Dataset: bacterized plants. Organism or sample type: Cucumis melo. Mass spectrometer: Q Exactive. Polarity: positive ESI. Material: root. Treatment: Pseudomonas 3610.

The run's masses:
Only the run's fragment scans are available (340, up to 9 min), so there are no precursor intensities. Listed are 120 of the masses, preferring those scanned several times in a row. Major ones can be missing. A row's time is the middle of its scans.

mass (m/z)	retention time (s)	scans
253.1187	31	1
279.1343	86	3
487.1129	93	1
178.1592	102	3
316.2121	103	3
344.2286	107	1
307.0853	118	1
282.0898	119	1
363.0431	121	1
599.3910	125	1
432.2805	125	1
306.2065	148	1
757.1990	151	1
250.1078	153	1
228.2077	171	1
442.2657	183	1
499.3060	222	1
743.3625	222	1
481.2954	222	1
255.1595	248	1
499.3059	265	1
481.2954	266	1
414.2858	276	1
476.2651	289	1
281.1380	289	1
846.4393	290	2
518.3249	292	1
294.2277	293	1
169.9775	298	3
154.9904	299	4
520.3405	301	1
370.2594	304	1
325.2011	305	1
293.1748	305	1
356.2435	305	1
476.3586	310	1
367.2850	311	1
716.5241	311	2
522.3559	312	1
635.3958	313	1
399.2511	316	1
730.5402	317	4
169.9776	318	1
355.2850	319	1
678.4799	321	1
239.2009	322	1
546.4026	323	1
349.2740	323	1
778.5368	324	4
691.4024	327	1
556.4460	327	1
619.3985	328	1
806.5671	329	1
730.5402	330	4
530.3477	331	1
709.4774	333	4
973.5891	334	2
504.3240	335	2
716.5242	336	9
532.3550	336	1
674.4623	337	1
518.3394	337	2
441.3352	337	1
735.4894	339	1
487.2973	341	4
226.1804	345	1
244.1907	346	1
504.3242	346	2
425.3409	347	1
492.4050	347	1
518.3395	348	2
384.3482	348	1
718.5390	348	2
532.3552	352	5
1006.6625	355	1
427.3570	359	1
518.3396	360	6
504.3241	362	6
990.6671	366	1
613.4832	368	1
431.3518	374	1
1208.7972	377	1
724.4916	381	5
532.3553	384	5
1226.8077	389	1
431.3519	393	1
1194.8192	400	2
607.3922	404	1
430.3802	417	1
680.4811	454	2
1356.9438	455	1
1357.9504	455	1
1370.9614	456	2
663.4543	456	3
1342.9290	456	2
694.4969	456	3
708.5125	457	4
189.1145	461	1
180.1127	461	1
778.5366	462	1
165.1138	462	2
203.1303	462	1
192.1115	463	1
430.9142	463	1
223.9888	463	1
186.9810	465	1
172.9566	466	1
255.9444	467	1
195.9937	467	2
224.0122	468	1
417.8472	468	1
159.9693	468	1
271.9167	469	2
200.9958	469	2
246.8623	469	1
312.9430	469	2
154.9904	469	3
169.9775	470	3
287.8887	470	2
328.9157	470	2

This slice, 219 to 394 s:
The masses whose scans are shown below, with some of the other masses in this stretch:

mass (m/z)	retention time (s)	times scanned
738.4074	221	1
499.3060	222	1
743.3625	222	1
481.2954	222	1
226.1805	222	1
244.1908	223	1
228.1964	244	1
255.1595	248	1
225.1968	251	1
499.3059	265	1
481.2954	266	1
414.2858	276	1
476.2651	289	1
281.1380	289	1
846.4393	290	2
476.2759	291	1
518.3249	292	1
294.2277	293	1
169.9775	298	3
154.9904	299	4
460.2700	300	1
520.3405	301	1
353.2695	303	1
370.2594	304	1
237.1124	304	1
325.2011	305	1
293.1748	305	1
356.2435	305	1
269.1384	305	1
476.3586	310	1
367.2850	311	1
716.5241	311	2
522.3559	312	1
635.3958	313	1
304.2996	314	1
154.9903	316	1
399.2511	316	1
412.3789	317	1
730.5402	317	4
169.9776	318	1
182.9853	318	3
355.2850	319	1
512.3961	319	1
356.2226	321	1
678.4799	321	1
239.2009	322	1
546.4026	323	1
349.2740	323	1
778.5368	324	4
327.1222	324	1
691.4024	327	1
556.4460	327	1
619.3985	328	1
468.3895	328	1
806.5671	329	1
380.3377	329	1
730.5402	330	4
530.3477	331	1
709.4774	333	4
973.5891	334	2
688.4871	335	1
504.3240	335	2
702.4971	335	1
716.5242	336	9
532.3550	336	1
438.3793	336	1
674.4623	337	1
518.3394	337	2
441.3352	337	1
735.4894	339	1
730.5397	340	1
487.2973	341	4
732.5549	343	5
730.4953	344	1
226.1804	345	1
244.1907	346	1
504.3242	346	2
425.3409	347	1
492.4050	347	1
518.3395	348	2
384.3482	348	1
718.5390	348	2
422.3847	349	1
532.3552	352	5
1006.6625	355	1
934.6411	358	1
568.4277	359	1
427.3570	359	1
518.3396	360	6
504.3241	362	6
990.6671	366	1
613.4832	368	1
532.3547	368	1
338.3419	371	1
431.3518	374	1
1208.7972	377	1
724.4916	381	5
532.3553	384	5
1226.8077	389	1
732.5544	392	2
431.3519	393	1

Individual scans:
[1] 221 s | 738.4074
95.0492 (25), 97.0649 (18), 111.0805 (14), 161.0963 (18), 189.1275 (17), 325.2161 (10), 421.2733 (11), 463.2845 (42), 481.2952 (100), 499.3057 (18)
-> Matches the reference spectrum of Cucurbitacin B 2-O-beta-D-glucoside. Formula C38H56O13, ion [M+NH4]+, structure CC(=O)OC(C)(C)C=CC(=O)C(C)(O)C1C(O)CC2(C)C3CC=C4C(CC(OC5OC(CO)C(O)C(O)C5O)C(=O)C4(C)C)C3(C)C(=O)CC12C. No standard was run, so an isomer is possible.
Peaks:
- 95.0492 C6H7O+
- 97.0649 C6H9O+
- 111.0805 C7H11O+
- 161.0963 C11H13O+
- 189.1275 C13H17O+
- 325.2161 C22H29O2+
- 421.2733 C28H37O3+
- 481.2952 C30H41O5+

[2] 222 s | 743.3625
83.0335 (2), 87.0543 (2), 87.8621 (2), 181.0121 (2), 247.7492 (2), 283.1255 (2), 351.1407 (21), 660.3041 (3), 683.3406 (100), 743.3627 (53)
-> Comes out with scan 1, and together they fit one molecule, C38H56O13, as [M+NH4]+ there and [M+Na]+ here. The ion is then C38H56NaO13+.
Peaks:
- 351.1407 C16H24NaO7+
- 683.3406 C36H52NaO11+ (loss of C2H4O2)
- 743.3627 C38H56NaO13+ precursor
Possible structures for C38H56O13 [M+Na]+ (probability):
- Cucurbitacin B 2-O-beta-D-glucoside, CC(=O)OC(C)(C)C=CC(=O)C(C)(O)C1C(O)CC2(C)C3CC=C4C(CC(OC5OC(CO)C(O)C(O)C5O)C(=O)C4(C)C)C3(C)C(=O)CC12C (17%)
- CC(=O)OC(C)(C)C=CC(=O)C(C)(O)C1C(OC2OC(CO)C(O)C(O)C2O)CC2(C)C3CC=C4C(CC(O)C(=O)C4(C)C)C3(C)C(=O)CC12C (4%)
- something else (79%)

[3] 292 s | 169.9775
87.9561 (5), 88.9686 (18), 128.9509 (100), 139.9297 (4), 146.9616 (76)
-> Likely inorganic or metal-containing ion. (p = 0.80)

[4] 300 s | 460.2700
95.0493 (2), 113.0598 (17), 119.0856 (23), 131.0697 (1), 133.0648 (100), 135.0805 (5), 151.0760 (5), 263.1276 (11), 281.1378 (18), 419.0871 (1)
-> Best ion formula, uncertain: C26H38NO6+. (p = 0.84).
Peaks:
- 113.0598 C6H9O2+
- 119.0856 C9H11+
- 133.0648 C9H9O+
- 135.0805 C9H11O+
- 151.0760 C9H11O2+
- 263.1276 C15H19O4+
- 281.1378 C15H21O5+

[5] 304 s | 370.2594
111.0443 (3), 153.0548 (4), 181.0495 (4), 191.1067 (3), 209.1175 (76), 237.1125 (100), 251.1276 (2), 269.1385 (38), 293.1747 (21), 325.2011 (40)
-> Best ion formula, uncertain: C20H36NO5+. (p = 0.58).
Peaks:
- 153.0548 C8H9O3+
- 181.0495 C9H9O4+
- 209.1175 C12H17O3+
- 269.1385 C14H21O5+
- 293.1747 C17H25O4+
- 325.2011 C18H29O5+ (loss of C2H7N)

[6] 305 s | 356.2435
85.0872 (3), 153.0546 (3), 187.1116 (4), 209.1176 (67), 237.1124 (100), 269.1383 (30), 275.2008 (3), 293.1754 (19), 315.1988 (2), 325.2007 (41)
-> Best ion formula, uncertain: C19H34NO5+. This ion alone may not settle the call. (p = 0.81).
Peaks:
- 209.1176 C12H17O3+
- 269.1383 C14H21O5+ (loss of C5H13N)
- 293.1754 C17H25O4+
- 325.2007 C18H29O5+ (loss of CH5N)

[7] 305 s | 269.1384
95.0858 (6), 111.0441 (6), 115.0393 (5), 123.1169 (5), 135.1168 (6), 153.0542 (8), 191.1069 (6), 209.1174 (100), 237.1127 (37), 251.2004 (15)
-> Likely formula C14H20O5 ([M+H]+, ion C14H21O5+). (p = 0.95).
Peaks:
- 95.0858 C7H11+
- 111.0441 C6H7O2+
- 115.0393 C5H7O3+
- 123.1169 C9H15+
- 135.1168 C10H15+
- 153.0542 C8H9O3+
- 191.1069 C12H15O2+ (loss of C2H6O3)
- 209.1174 C12H17O3+ (loss of C2H4O2)
- 237.1127 C13H17O4+ (loss of CH4O)
Possible structures for C14H20O5 [M+H]+ (probability):
- methyl 5-(4,4-dimethyl-2,6-dioxocyclohexyl)-5-oxopentanoate, COC(=O)CCCC(=O)C1C(=O)CC(C)(C)CC1=O (17%)
- COC(=O)CC1CCOC(=O)C12CC(C)(C)CC2=O (12%)
- COC(=O)CCC(O)=C1C(=O)CC(C)(C)C(C)C1=O (in silico) (4%)
- something else (67%)

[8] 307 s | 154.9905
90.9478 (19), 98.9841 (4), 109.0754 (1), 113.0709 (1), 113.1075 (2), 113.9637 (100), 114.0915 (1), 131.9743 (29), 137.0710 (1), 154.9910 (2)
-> Likely inorganic or metal-containing ion. (p = 0.80)

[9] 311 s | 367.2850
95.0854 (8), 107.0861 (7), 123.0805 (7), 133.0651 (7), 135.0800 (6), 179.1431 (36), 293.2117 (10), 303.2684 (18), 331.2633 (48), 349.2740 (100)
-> Likely formula C22H38O4 ([M+H]+, ion C22H39O4+). (p = 0.94).
Peaks:
- 95.0854 C7H11+
- 107.0861 C8H11+
- 123.0805 C8H11O+
- 133.0651 C9H9O+
- 135.0800 C9H11O+
- 179.1431 C12H19O+
- 293.2117 C18H29O3+ (loss of C4H10O)
- 303.2684 C21H35O+ (loss of CH2O2 + H2O)
- 331.2633 C22H35O2+ (loss of 2 H2O)
- 349.2740 C22H37O3+ (loss of H2O)

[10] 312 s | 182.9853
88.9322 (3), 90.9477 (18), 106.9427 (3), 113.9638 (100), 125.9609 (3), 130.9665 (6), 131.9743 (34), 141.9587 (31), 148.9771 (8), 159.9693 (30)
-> Likely inorganic or metal-containing ion. (p = 0.80)

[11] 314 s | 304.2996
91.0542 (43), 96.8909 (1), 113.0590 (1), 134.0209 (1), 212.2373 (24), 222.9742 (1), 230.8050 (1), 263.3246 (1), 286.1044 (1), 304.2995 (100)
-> [M]+ of C21H38N: Benzododecinium, CCCCCCCCCCCC[N+](C)(C)Cc1ccccc1, or an isomer much like it. (p = 0.97). Likely class: Benzene and substituted derivatives.
Peaks:
- 91.0542 C7H7+
- 212.2373 C14H30N+ (loss of C7H8)
- 304.2995 C21H38N+ precursor

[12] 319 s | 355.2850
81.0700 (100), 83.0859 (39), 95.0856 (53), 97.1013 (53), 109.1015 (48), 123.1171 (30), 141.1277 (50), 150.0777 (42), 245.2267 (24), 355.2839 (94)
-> Ion formula C21H39O4+; adduct and structure open. (p = 1.00).
Peaks:
- 81.0700 C6H9+
- 83.0859 C6H11+
- 95.0856 C7H11+
- 97.1013 C7H13+
- 109.1015 C8H13+
- 123.1171 C9H15+
- 141.1277 C9H17O+
- 245.2267 C18H29+
- 355.2839 C21H39O4+ precursor

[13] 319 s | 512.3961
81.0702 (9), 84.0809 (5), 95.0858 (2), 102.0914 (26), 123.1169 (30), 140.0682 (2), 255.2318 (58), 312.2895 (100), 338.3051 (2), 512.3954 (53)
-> Likely formula C29H53NO6 ([M+H]+, ion C29H54NO6+). (p = 0.77).
Peaks:
- 81.0702 C6H9+
- 84.0809 C5H10N+
- 102.0914 C5H12NO+
- 123.1169 C9H15+
- 255.2318 C16H31O2+
- 312.2895 C19H38NO2+
- 512.3954 C29H54NO6+ precursor
Possible structures for C29H53NO6 [M+H]+ (probability):
- CCCCCCCCCCCCCC(=O)OCCN1C(C)(C)CC(OC(=O)CCC(=O)O)CC1(C)C (in silico) (17%)
- something else (83%)

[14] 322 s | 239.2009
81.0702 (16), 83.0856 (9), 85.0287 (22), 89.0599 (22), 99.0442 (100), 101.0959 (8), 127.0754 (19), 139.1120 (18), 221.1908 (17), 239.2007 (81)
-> Ion formula C15H27O2+; adduct and structure open. (p = 1.00).
Peaks:
- 81.0702 C6H9+
- 83.0856 C6H11+
- 85.0287 C4H5O2+
- 99.0442 C5H7O2+
- 101.0959 C6H13O+
- 127.0754 C7H11O2+
- 139.1120 C9H15O+
- 221.1908 C15H25O+ (loss of H2O)
- 239.2007 C15H27O2+ precursor

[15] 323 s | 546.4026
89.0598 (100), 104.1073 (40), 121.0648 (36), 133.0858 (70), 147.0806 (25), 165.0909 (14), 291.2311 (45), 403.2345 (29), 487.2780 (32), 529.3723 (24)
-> Ion formula C29H56NO8+; adduct and structure open. (p = 1.00). Likely class: Phenol ethers.
Peaks:
- 121.0648 C8H9O+
- 147.0806 C10H11O+
- 165.0909 C10H13O2+
- 291.2311 C19H31O2+
- 403.2345 C20H35O8+
- 529.3723 C29H53O8+ (loss of NH3)

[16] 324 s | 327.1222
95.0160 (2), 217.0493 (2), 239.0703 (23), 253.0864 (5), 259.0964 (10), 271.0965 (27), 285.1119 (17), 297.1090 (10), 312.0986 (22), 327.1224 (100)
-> Likely formula C19H18O5 ([M+H]+, ion C19H19O5+). (p = 0.85).
Peaks:
- 217.0493 C12H9O4+
- 239.0703 C15H11O3+ (loss of C4H8O2)
- 253.0864 C16H13O3+ (loss of C3H6O2)
- 259.0964 C15H15O4+ (loss of C4H4O)
- 271.0965 C16H15O4+ (loss of C3H4O)
- 285.1119 C17H17O4+ (loss of C2H2O)
- 312.0986 C18H16O5+•
- 327.1224 C19H19O5+ precursor

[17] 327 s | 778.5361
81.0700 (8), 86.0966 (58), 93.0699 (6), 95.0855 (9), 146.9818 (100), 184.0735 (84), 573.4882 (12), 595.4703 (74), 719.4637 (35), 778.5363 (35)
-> Likely formula C42H78NO8P ([M+Na]+, ion C42H78NNaO8P+). (p = 0.97). Likely class: Glycerophospholipids.
Peaks:
- 81.0700 C6H9+
- 86.0966 C5H12N+
- 93.0699 C7H9+
- 95.0855 C7H11+
- 146.9818 C2H5NaO4P+
- 719.4637 C39H69NaO8P+ (loss of C3H9N)
- 778.5363 C42H78NNaO8P+ precursor

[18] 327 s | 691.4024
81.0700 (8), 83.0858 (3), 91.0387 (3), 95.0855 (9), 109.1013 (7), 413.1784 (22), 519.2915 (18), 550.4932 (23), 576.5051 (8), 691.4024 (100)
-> Best ion formula, uncertain: C36H60NaO11+. (p = 0.70).
Peaks:
- 81.0700 C6H9+
- 83.0858 C6H11+
- 91.0387 C3H7O3+
- 95.0855 C7H11+
- 109.1013 C8H13+
- 413.1784 C18H30NaO9+
- 519.2915 C27H44NaO8+
- 691.4024 C36H60NaO11+ precursor

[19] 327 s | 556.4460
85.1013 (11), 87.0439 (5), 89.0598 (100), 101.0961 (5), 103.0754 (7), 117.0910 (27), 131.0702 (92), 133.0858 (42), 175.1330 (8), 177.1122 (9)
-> [M+NH4]+ of C28H58O9; a weak lead is Octaethylene glycol monododecyl ether, CCCCCCCCCCCCOCCOCCOCCOCCOCCOCCOCCOCCO or something close to it. (p = 0.69). Likely class: Organooxygen compounds.
Peaks:
- 85.1013 C6H13+
- 87.0439 C4H7O2+
- 89.0598 C4H9O2+
- 101.0961 C6H13O+
- 103.0754 C5H11O2+
- 117.0910 C6H13O2+
- 131.0702 C6H11O3+
- 133.0858 C6H13O3+
- 175.1330 C9H19O3+
- 177.1122 C8H17O4+

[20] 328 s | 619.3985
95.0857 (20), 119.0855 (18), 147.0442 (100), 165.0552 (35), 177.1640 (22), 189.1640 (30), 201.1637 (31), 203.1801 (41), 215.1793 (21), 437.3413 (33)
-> [M+H]+ of C39H54O6; a weak lead is 3-O-cis-Coumaroylmaslinic acid, CC1(C)CCC2(C(=O)O)CCC3(C)C(=CCC4C5(C)CC(O)C(OC(=O)C=Cc6ccc(O)cc6)C(C)(C)C5CCC43C)C2C1 or something close to it. (p = 0.52). Likely class: Prenol lipids.
Peaks:
- 95.0857 C7H11+
- 119.0855 C9H11+
- 147.0442 C9H7O2+
- 165.0552 C9H9O3+
- 177.1640 C13H21+
- 189.1640 C14H21+
- 201.1637 C15H21+
- 203.1801 C15H23+
- 215.1793 C16H23+
- 437.3413 C30H45O2+
Possible structures for C39H54O6 [M+H]+ (probability):
- 3-O-cis-Coumaroylmaslinic acid, CC1(C)CCC2(C(=O)O)CCC3(C)C(=CCC4C5(C)CC(O)C(OC(=O)C=Cc6ccc(O)cc6)C(C)(C)C5CCC43C)C2C1 (17%)
- CC1CCC2(C(=O)O)CCC3(C)C(=CCC4C5(C)CC(O)C(OC(=O)C=Cc6ccc(O)cc6)C(C)(C)C5CCC43C)C2C1C (9%)
- something else (74%)

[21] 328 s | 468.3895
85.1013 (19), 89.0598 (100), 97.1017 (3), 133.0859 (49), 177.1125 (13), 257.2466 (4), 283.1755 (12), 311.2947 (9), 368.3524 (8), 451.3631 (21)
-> Likely formula C24H50O7 ([M+NH4]+, ion C24H54NO7+). (p = 0.81).
Peaks:
- 85.1013 C6H13+
- 283.1755 C12H27O7+
- 368.3524 C23H46NO2+
- 451.3631 C24H51O7+ (loss of NH3)
Possible structures for C24H50O7 [M+NH4]+ (probability):
- Hexaethylene glycol monododecyl ether, CCCCCCCCCCCCOCCOCCOCCOCCOCCOCCO (38%)
- CCCCCCCCCCC(C)OCCOCCOCCOCCOCCOCCO (in silico) (5%)
- something else (57%)

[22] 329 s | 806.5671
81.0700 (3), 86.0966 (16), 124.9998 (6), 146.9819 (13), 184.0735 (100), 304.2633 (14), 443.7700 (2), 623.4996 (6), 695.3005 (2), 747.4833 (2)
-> Likely formula C46H80NO8P ([M+H]+, ion C46H81NO8P+). (p = 0.89). Likely class: Glycerophospholipids.
Peaks:
- 86.0966 C5H12N+
- 124.9998 C2H6O4P+
- 184.0735 C5H15NO4P+
- 304.2633 C20H34NO+
- 623.4996 C34H72O7P+

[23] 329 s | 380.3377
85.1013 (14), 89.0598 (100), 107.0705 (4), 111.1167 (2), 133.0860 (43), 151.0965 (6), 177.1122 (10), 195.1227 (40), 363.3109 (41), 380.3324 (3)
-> [M+NH4]+ of C20H42O5; probably 3,6,9,12-Tetraoxatetracosan-1-ol, CCCCCCCCCCCCOCCOCCOCCOCCO or a near isomer. (p = 0.83). Likely class: Organooxygen compounds.
Peaks:
- 85.1013 C6H13+
- 151.0965 C6H15O4+
- 195.1227 C8H19O5+
- 363.3109 C20H43O5+ (loss of NH3)

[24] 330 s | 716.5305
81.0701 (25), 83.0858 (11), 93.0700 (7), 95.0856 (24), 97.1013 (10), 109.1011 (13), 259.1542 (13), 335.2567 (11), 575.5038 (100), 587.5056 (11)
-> Formula candidates: C39H74NO10+, score 0.70. Under C39H74NO10+: peaks explained: 587.5056 C38H67O4+, 575.5038 C37H67O4+, 259.1542 C13H23O5+, 109.1011 C8H13+, 97.1013 C7H13+, 95.0856 C7H11+, 93.0700 C7H9+, 83.0858 C6H11+, 81.0701 C6H9+.

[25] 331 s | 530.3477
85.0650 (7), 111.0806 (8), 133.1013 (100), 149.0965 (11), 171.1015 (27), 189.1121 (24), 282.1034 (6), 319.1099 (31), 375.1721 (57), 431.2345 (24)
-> Likely formula C31H44O6 ([M+NH4]+, ion C31H48NO6+). (p = 0.84). Likely class: Benzene and substituted derivatives. A better scan would help confirm this.
Peaks:
- 85.0650 C5H9O+
- 111.0806 C7H11O+
- 133.1013 C10H13+
- 149.0965 C10H13O+
- 171.1015 C9H15O3+
- 189.1121 C9H17O4+

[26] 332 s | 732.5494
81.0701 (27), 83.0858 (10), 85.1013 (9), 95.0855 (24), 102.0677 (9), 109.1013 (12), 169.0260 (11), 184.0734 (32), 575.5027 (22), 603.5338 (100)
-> By mass alone: 109.1013 C8H13+, 95.0855 C7H11+, 85.1013 C6H13+, 83.0858 C6H11+, 81.0701 C6H9+.

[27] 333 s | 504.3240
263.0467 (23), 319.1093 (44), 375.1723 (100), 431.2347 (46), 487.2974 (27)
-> Tentatively CC(C)(C)c1cc2c(c(C(C)(C)C)c1)OP(=O)(O)Oc1c(cc(C(C)(C)C)cc1C(C)(C)C)C2 (C29H43O4P, [M+NH4]+). (p = 0.63).
Peaks:
- 263.0467 C13H12O4P+
- 319.1093 C17H20O4P+
- 375.1723 C21H28O4P+
- 431.2347 C25H36O4P+ (loss of C4H11N)
- 487.2974 C29H44O4P+ (loss of NH3)
Possible structures for C29H43O4P [M+NH4]+ (probability):
- CC(C)(C)c1cc2c(c(C(C)(C)C)c1)OP(=O)(O)Oc1c(cc(C(C)(C)C)cc1C(C)(C)C)C2 (63%)
- something else (37%)

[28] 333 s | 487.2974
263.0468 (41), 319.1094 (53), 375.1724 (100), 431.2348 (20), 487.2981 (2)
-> Tentatively CC(C)(C)c1cc2c(c(C(C)(C)C)c1)OP(=O)(O)Oc1c(cc(C(C)(C)C)cc1C(C)(C)C)C2 (C29H43O4P, [M+H]+). (p = 0.54). Likely class: Organic phosphoric acids and derivatives.
Peaks:
- 263.0468 C13H12O4P+
- 319.1094 C17H20O4P+
- 375.1724 C21H28O4P+
- 431.2348 C25H36O4P+ (loss of C4H8)
- 487.2981 C29H44O4P+ precursor
Possible structures for C29H43O4P [M+H]+ (probability):
- CC(C)(C)c1cc2c(c(C(C)(C)C)c1)OP(=O)(O)Oc1c(cc(C(C)(C)C)cc1C(C)(C)C)C2 (54%)
- CC(C)(C)c1ccc2c(C(C)(C)C)c1Cc1c(C(C)(C)C)ccc(c1C(C)(C)C)OP(=O)(O)O2 (4%)
- COP1(=O)Oc2c(cc(C(C)(C)C)cc2C(C)(C)C)-c2cc(C(C)(C)C)cc(C(C)(C)C)c2O1 (4%)
- CC(C)(C)c1cc2c(c(C(C)(C)C)c1)Cc1c(cc(C(C)(C)C)cc1C(C)(C)C)OP(=O)(O)O2 (4%)
- something else (34%)

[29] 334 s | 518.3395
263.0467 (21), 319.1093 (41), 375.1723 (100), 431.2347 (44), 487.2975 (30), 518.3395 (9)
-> Formula candidates: C30H49NO4P+, score 0.35. Mass differences fit CH5N to 487.2975.

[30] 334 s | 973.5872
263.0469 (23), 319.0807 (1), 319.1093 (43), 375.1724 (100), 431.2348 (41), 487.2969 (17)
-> Appears at about the same time as scan 27, and together they fit one molecule, C29H43O4P, as [M+NH4]+ there and [2M+H]+ here. The ion is then C58H87O8P2+.
Peaks:
- 263.0469 C13H12O4P+
- 319.1093 C17H20O4P+
- 375.1724 C21H28O4P+
- 431.2348 C25H36O4P+

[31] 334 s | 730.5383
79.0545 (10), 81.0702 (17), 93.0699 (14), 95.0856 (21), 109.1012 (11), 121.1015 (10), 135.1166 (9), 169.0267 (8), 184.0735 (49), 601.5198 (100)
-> Likely formula C40H76NO8P ([M+H]+, ion C40H77NO8P+). (p = 0.90). Likely class: Glycerophospholipids.
Peaks:
- 79.0545 C6H7+
- 81.0702 C6H9+
- 93.0699 C7H9+
- 95.0856 C7H11+
- 109.1012 C8H13+
- 121.1015 C9H13+
- 135.1166 C10H15+
- 169.0267 C4H10O5P+
- 184.0735 C5H15NO4P+
- 601.5198 C39H69O4+
Possible structures for C40H73O8P [M+NH4]+ (probability):
- CCC=CCC=CCC=CCCCCCCCC(=O)OC(COC(=O)CCCCCCCCCCCCCCCCC)COP(=O)(O)OC (19%)
- something else (81%)

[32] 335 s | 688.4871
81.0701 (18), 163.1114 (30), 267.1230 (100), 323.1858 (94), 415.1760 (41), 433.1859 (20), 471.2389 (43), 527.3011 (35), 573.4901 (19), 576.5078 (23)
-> By mass alone: 81.0701 C6H9+.

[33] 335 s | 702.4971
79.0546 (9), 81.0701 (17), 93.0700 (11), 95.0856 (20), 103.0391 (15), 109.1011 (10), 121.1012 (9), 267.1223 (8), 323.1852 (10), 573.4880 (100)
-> Formula candidates: C41H68NO8+, score 0.30; C38H72NO8S+, score 0.27. By mass alone: 121.1012 C9H13+, 109.1011 C8H13+, 103.0391 C4H7O3+, 95.0856 C7H11+, 93.0700 C7H9+, 81.0701 C6H9+, 79.0546 C6H7+.

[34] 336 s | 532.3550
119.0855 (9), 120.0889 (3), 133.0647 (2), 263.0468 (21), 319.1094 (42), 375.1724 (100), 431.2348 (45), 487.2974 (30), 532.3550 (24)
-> Formula candidates: C31H51NO4P+, score 0.32. Mass differences fit C2H7N to 487.2974. By mass alone: 119.0855 C9H11+.

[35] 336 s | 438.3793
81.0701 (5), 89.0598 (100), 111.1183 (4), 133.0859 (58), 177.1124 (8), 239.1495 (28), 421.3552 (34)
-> Likely formula C23H48O6 ([M+NH4]+, ion C23H52NO6+). (p = 0.96). Likely class: Organooxygen compounds.
Peaks:
- 81.0701 C6H9+
- 239.1495 C10H23O6+

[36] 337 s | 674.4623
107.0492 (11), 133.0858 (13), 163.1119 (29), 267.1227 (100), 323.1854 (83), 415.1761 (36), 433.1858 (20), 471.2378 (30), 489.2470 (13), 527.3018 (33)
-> [M+NH4]+ of C39H60O8, probably CC(C)(C)c1cc(CCC(=O)OCC(CO)(CO)COC(=O)CCc2cc(C(C)(C)C)c(O)c(C(C)(C)C)c2)cc(C(C)(C)C)c1O. (p = 0.77). Likely class: Benzene and substituted derivatives.
Peaks:
- 107.0492 C7H7O+ hydroxybenzyl
- 163.1119 C11H15O+
- 267.1227 C14H19O5+
- 323.1854 C18H27O5+
- 433.1858 C23H29O8+
- 489.2470 C27H37O8+
Possible structures for C39H60O8 [M+NH4]+ (probability):
- CC(C)(C)c1cc(CCC(=O)OCC(CO)(CO)COC(=O)CCc2cc(C(C)(C)C)c(O)c(C(C)(C)C)c2)cc(C(C)(C)C)c1O (77%)
- something else (23%)

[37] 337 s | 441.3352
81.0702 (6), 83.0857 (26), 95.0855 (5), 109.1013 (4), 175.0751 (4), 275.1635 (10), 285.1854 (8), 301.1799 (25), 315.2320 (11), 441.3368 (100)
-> Best ion formula, uncertain: C27H46NaO3+. A better scan would help confirm this. (p = 0.70).
Peaks:
- 81.0702 C6H9+
- 83.0857 C6H11+
- 95.0855 C7H11+
- 109.1013 C8H13+
- 175.0751 C11H11O2+
- 315.2320 C21H31O2+
- 441.3368 C27H46NaO3+ precursor
Possible structures for C27H46O3 [M+Na]+ (probability):
- cholestan-6-oxo-3,5-diol (LMST01010126), CC(C)CCCC(C)C1CCC2C3CC(=O)C4(O)CC(O)CCC4(C)C3CCC12C (14%)
- something else (86%)

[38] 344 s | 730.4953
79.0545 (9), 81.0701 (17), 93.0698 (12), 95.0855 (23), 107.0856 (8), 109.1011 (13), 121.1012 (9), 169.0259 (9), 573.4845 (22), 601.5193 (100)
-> By mass alone: 121.1012 C9H13+, 109.1011 C8H13+, 107.0856 C8H11+, 95.0855 C7H11+, 93.0698 C7H9+, 81.0701 C6H9+, 79.0545 C6H7+.

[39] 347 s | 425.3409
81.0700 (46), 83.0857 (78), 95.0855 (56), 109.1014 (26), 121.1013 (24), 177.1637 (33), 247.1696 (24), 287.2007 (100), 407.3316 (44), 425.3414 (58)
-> Likely formula C29H44O2 ([M+H]+, ion C29H45O2+). (p = 0.78). Likely class: Steroids and steroid derivatives.
Peaks:
- 81.0700 C6H9+
- 83.0857 C6H11+
- 95.0855 C7H11+
- 109.1014 C8H13+
- 121.1013 C9H13+
- 177.1637 C13H21+
- 247.1696 C16H23O2+
- 287.2007 C19H27O2+
- 407.3316 C29H43O+ (loss of H2O)
- 425.3414 C29H45O2+ precursor
Possible structures for C29H44O2 [M+H]+ (probability):
- C=C(C)C(C=CC(C)C1CCC2C3C(=O)C=C4CC(O)CCC4(C)C3CCC12C)CC (32%)
- C=C(C)C(C=CC(C)C1CCC2C3CC(=O)C4CC(=O)CCC4(C)C3CCC12C)CC (10%)
- something else (58%)

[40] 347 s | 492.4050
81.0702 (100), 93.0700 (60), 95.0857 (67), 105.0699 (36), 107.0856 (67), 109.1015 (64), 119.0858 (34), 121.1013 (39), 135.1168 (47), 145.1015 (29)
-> Ion formula C30H54NO4+; adduct and structure open. (p = 0.95). Likely class: Prenol lipids.
Peaks:
- 81.0702 C6H9+
- 93.0700 C7H9+
- 95.0857 C7H11+
- 105.0699 C8H9+
- 107.0856 C8H11+
- 109.1015 C8H13+
- 119.0858 C9H11+
- 121.1013 C9H13+
- 135.1168 C10H15+
- 145.1015 C11H13+

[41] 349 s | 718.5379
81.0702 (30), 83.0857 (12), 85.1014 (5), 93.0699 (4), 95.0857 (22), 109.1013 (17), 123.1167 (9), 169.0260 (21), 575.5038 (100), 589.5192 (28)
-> [M+NH4]+ of C39H73O8P; a weak lead is 1-palmitoyl-2-linoleoyl-glycero-3-phosphoethanol, CCCCCC=CCC=CCCCCCCCC(=O)OC(COC(=O)CCCCCCCCCCCCCCC)COP(=O)(O)OCC or something close to it. (p = 0.63). Likely class: Glycerophospholipids.
Peaks:
- 81.0702 C6H9+
- 83.0857 C6H11+
- 85.1014 C6H13+
- 93.0699 C7H9+
- 95.0857 C7H11+
- 109.1013 C8H13+
- 123.1167 C9H15+
- 169.0260 C4H10O5P+
- 575.5038 C37H67O4+
- 589.5192 C38H69O4+

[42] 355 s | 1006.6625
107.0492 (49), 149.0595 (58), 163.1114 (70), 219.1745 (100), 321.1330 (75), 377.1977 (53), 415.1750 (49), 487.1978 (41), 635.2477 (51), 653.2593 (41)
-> Best ion formula, uncertain: C59H92NO12+. (p = 0.58).
Peaks:
- 107.0492 C7H7O+
- 149.0595 C9H9O2+
- 163.1114 C11H15O+
- 219.1745 C15H23O+
- 321.1330 C17H21O6+
- 377.1977 C21H29O6+
- 415.1750 C23H27O7+
- 487.1978 C26H31O9+
- 653.2593 C35H41O12+
Possible structures for C59H88O12 [M+NH4]+ (probability):
- CC(C)(C)c1cc(CCC(=O)OCC(COC(=O)CCO)(COC(=O)CCc2cc(C(C)(C)C)c(O)c(C(C)(C)C)c2)COC(=O)CCc2cc(C(C)(C)C)c(O)c(C(C)(C)C)c2)cc(C(C)(C)C)c1O (in silico) (10%)
- something else (90%)

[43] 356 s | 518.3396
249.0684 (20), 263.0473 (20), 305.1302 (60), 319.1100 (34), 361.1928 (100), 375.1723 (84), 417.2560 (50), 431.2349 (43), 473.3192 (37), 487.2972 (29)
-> Formula candidates: C30H49NO4P+, score 0.36. Mass differences fit CH5N to 487.2972, CH3NO to 473.3192.

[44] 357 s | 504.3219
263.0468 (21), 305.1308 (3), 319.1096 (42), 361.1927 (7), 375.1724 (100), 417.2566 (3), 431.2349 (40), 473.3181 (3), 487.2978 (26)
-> Tentatively CC(C)(C)c1cc2c(c(C(C)(C)C)c1)OP(=O)(O)Oc1c(cc(C(C)(C)C)cc1C(C)(C)C)C2 (C29H43O4P, [M+NH4]+). (p = 0.63).
Peaks:
- 263.0468 C13H12O4P+
- 319.1096 C17H20O4P+
- 361.1927 C21H30O3P+
- 375.1724 C21H28O4P+
- 431.2349 C25H36O4P+ (loss of C4H11N)
- 487.2978 C29H44O4P+ (loss of NH3)
Possible structures for C29H43O4P [M+NH4]+ (probability):
- CC(C)(C)c1cc2c(c(C(C)(C)C)c1)OP(=O)(O)Oc1c(cc(C(C)(C)C)cc1C(C)(C)C)C2 (63%)
- something else (37%)

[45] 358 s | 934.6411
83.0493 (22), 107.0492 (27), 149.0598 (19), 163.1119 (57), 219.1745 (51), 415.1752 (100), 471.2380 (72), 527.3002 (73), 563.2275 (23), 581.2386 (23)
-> [M+NH4]+ of C56H84O10, probably CC(C)(C)c1cc(CCC(=O)OCC(CO)(COC(=O)CCc2cc(C(C)(C)C)c(O)c(C(C)(C)C)c2)COC(=O)CCc2cc(C(C)(C)C)c(O)c(C(C)(C)C)c2)cc(C(C)(C)C)c1O. (p = 0.75).
Peaks:
- 83.0493 C5H7O+
- 107.0492 C7H7O+ hydroxybenzyl
- 149.0598 C9H9O2+
- 163.1119 C11H15O+
- 219.1745 C15H23O+
- 415.1752 C23H27O7+
- 471.2380 C27H35O7+
- 527.3002 C31H43O7+
- 581.2386 C32H37O10+
Possible structures for C56H84O10 [M+NH4]+ (probability):
- CC(C)(C)c1cc(CCC(=O)OCC(CO)(COC(=O)CCc2cc(C(C)(C)C)c(O)c(C(C)(C)C)c2)COC(=O)CCc2cc(C(C)(C)C)c(O)c(C(C)(C)C)c2)cc(C(C)(C)C)c1O (75%)
- something else (25%)

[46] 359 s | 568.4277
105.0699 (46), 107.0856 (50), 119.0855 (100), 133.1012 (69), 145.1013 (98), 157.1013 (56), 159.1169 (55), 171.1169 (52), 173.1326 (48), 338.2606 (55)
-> Formula candidates: C36H59NO2P+, score 0.09. By mass alone: 173.1326 C13H17+, 171.1169 C13H15+, 159.1169 C12H15+, 157.1013 C12H13+, 145.1013 C11H13+, 133.1012 C10H13+, 119.0855 C9H11+, 107.0856 C8H11+, 105.0699 C8H9+.

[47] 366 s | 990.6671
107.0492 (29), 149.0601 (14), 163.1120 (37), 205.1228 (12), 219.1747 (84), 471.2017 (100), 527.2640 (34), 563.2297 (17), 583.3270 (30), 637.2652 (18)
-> By mass alone: 163.1120 C11H15O+, 107.0492 C7H7O+.

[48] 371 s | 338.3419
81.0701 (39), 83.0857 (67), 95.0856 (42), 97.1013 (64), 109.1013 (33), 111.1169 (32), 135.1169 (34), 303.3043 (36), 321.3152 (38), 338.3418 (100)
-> Likely formula C22H43NO ([M+H]+, ion C22H44NO+). (p = 0.98). Likely class: Fatty Acyls.
Peaks:
- 81.0701 C6H9+
- 83.0857 C6H11+
- 95.0856 C7H11+
- 97.1013 C7H13+
- 109.1013 C8H13+
- 111.1169 C8H15+
- 135.1169 C10H15+
- 303.3043 C22H39+ (loss of H2O + NH3)
- 321.3152 C22H41O+ (loss of NH3)
- 338.3418 C22H44NO+ precursor

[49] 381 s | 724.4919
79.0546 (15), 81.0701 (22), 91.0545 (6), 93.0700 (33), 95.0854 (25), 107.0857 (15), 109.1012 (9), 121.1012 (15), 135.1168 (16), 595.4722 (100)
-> [M+NH4]+ of C40H67O8P; probably CCC=CCC=CCC=CCCCCCCCC(=O)OCC(COP(=O)(O)OC)OC(=O)CCCCCCCC=CCC=CCC=CCC or a near isomer. (p = 0.78).
Peaks:
- 79.0546 C6H7+
- 81.0701 C6H9+
- 91.0545 C7H7+
- 93.0700 C7H9+
- 95.0854 C7H11+
- 107.0857 C8H11+
- 109.1012 C8H13+
- 121.1012 C9H13+
- 135.1168 C10H15+

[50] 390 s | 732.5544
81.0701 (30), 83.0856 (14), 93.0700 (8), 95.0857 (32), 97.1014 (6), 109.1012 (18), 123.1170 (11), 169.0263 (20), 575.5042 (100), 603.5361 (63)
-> Likely formula C40H75O8P ([M+NH4]+, ion C40H79NO8P+). (p = 0.98). Likely class: Glycerophospholipids.
Peaks:
- 81.0701 C6H9+
- 83.0856 C6H11+
- 93.0700 C7H9+
- 95.0857 C7H11+
- 97.1014 C7H13+
- 109.1012 C8H13+
- 123.1170 C9H15+
- 169.0263 C4H10O5P+
- 575.5042 C37H67O4+
- 603.5361 C39H71O4+

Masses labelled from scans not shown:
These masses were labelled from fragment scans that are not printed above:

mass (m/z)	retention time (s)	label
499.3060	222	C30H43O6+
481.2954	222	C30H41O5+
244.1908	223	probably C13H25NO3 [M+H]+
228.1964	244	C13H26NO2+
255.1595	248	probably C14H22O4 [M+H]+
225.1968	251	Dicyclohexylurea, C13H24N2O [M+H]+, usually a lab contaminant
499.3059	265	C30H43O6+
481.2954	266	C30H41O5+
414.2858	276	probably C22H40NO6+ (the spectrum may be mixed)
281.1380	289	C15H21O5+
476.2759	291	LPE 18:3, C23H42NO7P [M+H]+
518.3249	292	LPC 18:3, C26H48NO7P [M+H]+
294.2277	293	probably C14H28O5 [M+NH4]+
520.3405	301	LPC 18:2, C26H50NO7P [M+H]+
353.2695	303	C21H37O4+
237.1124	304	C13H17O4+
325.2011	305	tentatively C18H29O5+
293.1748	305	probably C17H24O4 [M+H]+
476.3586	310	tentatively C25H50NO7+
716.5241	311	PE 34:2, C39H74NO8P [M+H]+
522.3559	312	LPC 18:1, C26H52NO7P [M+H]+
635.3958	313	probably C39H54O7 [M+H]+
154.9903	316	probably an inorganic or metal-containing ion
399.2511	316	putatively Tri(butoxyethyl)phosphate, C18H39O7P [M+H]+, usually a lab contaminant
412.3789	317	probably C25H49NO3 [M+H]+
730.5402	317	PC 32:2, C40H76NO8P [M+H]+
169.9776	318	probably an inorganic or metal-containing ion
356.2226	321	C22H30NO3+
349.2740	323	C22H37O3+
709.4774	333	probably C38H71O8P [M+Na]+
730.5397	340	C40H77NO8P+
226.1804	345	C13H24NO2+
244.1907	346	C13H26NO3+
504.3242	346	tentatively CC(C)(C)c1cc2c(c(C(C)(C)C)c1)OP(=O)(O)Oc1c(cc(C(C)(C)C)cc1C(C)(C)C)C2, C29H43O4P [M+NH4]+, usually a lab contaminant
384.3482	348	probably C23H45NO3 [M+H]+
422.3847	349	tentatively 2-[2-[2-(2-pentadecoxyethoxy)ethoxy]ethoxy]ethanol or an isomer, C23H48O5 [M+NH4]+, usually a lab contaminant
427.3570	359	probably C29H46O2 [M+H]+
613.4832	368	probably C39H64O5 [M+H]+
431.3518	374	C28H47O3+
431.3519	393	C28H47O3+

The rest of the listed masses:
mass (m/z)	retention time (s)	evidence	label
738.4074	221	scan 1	putatively Cucurbitacin B 2-O-beta-D-glucoside or an isomer, C38H56O13 [M+NH4]+
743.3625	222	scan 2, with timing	probably [M+Na]+ of the molecule that gives 738.4074 (putatively Cucurbitacin B 2-O-beta-D-glucoside or an isomer)
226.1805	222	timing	probably [M+H-H2O]+ of the molecule that gives 244.1908 (C13H25NO3)
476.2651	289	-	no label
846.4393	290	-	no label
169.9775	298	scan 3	probably an inorganic or metal-containing ion
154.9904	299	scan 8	probably an inorganic or metal-containing ion
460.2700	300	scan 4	tentatively C26H38NO6+
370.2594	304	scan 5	tentatively C20H36NO5+
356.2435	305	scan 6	tentatively C19H34NO5+
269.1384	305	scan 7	probably C14H20O5 [M+H]+
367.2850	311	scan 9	probably C22H38O4 [M+H]+
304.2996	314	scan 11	Benzododecinium or an isomer, C21H38N [M]+, usually a lab contaminant
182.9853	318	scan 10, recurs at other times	probably an inorganic or metal-containing ion (perhaps background, or a peak's tail)
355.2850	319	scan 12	C21H39O4+
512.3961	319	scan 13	probably C29H53NO6 [M+H]+
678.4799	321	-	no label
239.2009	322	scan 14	C15H27O2+
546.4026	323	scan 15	C29H56NO8+
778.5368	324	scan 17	probably C42H78NO8P [M+Na]+
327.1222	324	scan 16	probably C19H18O5 [M+H]+
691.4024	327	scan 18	tentatively C36H60NaO11+
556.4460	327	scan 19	tentatively Octaethylene glycol monododecyl ether or an isomer, C28H58O9 [M+NH4]+, usually a lab contaminant
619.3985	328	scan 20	tentatively 3-O-cis-Coumaroylmaslinic acid or an isomer, C39H54O6 [M+H]+
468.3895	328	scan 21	probably C24H50O7 [M+NH4]+
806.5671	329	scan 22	probably C46H80NO8P [M+H]+
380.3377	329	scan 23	likely 3,6,9,12-Tetraoxatetracosan-1-ol or an isomer, C20H42O5 [M+NH4]+, usually a lab contaminant
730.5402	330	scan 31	probably C40H76NO8P [M+H]+
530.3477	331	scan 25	probably C31H44O6 [M+NH4]+
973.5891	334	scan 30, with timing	probably [2M+H]+ of the molecule that gives 504.3240 (C29H43O4P), usually a lab contaminant
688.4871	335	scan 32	no label
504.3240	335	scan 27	tentatively CC(C)(C)c1cc2c(c(C(C)(C)C)c1)OP(=O)(O)Oc1c(cc(C(C)(C)C)cc1C(C)(C)C)C2, C29H43O4P [M+NH4]+, usually a lab contaminant
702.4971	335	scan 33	no label
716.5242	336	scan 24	no label
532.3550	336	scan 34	no label
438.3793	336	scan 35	probably C23H48O6 [M+NH4]+
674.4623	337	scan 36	likely CC(C)(C)c1cc(CCC(=O)OCC(CO)(CO)COC(=O)CCc2cc(C(C)(C)C)c(O)c(C(C)(C)C)c2)cc(C(C)(C)C)c1O, C39H60O8 [M+NH4]+, usually a lab contaminant
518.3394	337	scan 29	no label
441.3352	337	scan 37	tentatively C27H46NaO3+
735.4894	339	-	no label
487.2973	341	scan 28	tentatively CC(C)(C)c1cc2c(c(C(C)(C)C)c1)OP(=O)(O)Oc1c(cc(C(C)(C)C)cc1C(C)(C)C)C2, C29H43O4P [M+H]+, usually a lab contaminant
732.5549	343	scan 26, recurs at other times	no label (perhaps background, or a peak's tail)
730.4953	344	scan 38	no label
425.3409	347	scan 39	probably C29H44O2 [M+H]+
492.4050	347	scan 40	C30H54NO4+
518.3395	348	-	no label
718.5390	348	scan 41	tentatively 1-palmitoyl-2-linoleoyl-glycero-3-phosphoethanol or an isomer, C39H73O8P [M+NH4]+
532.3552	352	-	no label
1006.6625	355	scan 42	tentatively C59H92NO12+
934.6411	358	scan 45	likely CC(C)(C)c1cc(CCC(=O)OCC(CO)(COC(=O)CCc2cc(C(C)(C)C)c(O)c(C(C)(C)C)c2)COC(=O)CCc2cc(C(C)(C)C)c(O)c(C(C)(C)C)c2)cc(C(C)(C)C)c1O, C56H84O10 [M+NH4]+, usually a lab contaminant
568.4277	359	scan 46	no label
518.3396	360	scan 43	no label
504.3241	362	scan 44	tentatively CC(C)(C)c1cc2c(c(C(C)(C)C)c1)OP(=O)(O)Oc1c(cc(C(C)(C)C)cc1C(C)(C)C)C2, C29H43O4P [M+NH4]+, usually a lab contaminant
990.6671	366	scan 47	no label
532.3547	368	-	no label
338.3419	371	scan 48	probably C22H43NO [M+H]+
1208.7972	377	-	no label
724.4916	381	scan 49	likely CCC=CCC=CCC=CCCCCCCCC(=O)OCC(COP(=O)(O)OC)OC(=O)CCCCCCCC=CCC=CCC=CCC or an isomer, C40H67O8P [M+NH4]+
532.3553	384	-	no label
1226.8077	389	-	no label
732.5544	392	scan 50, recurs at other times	probably C40H75O8P [M+NH4]+ (perhaps background, or a peak's tail)

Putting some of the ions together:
- At 221 s, 2 masses probably come from one molecule, putatively Cucurbitacin B 2-O-beta-D-glucoside or an isomer (C38H56O13): 738.4074 [M+NH4]+ and 743.3625 [M+Na]+.
- At 223 s, 2 masses probably come from one molecule, C13H25NO3: 244.1908 [M+H]+ and 226.1805 [M+H-H2O]+.
- At 335 s, 2 masses probably come from one molecule, tentatively CC(C)(C)c1cc2c(c(C(C)(C)C)c1)OP(=O)(O)Oc1c(cc(C(C)(C)C)cc1C(C)(C)C)C2 (C29H43O4P), usually a lab contaminant: 504.3240 [M+NH4]+ and 973.5891 [2M+H]+.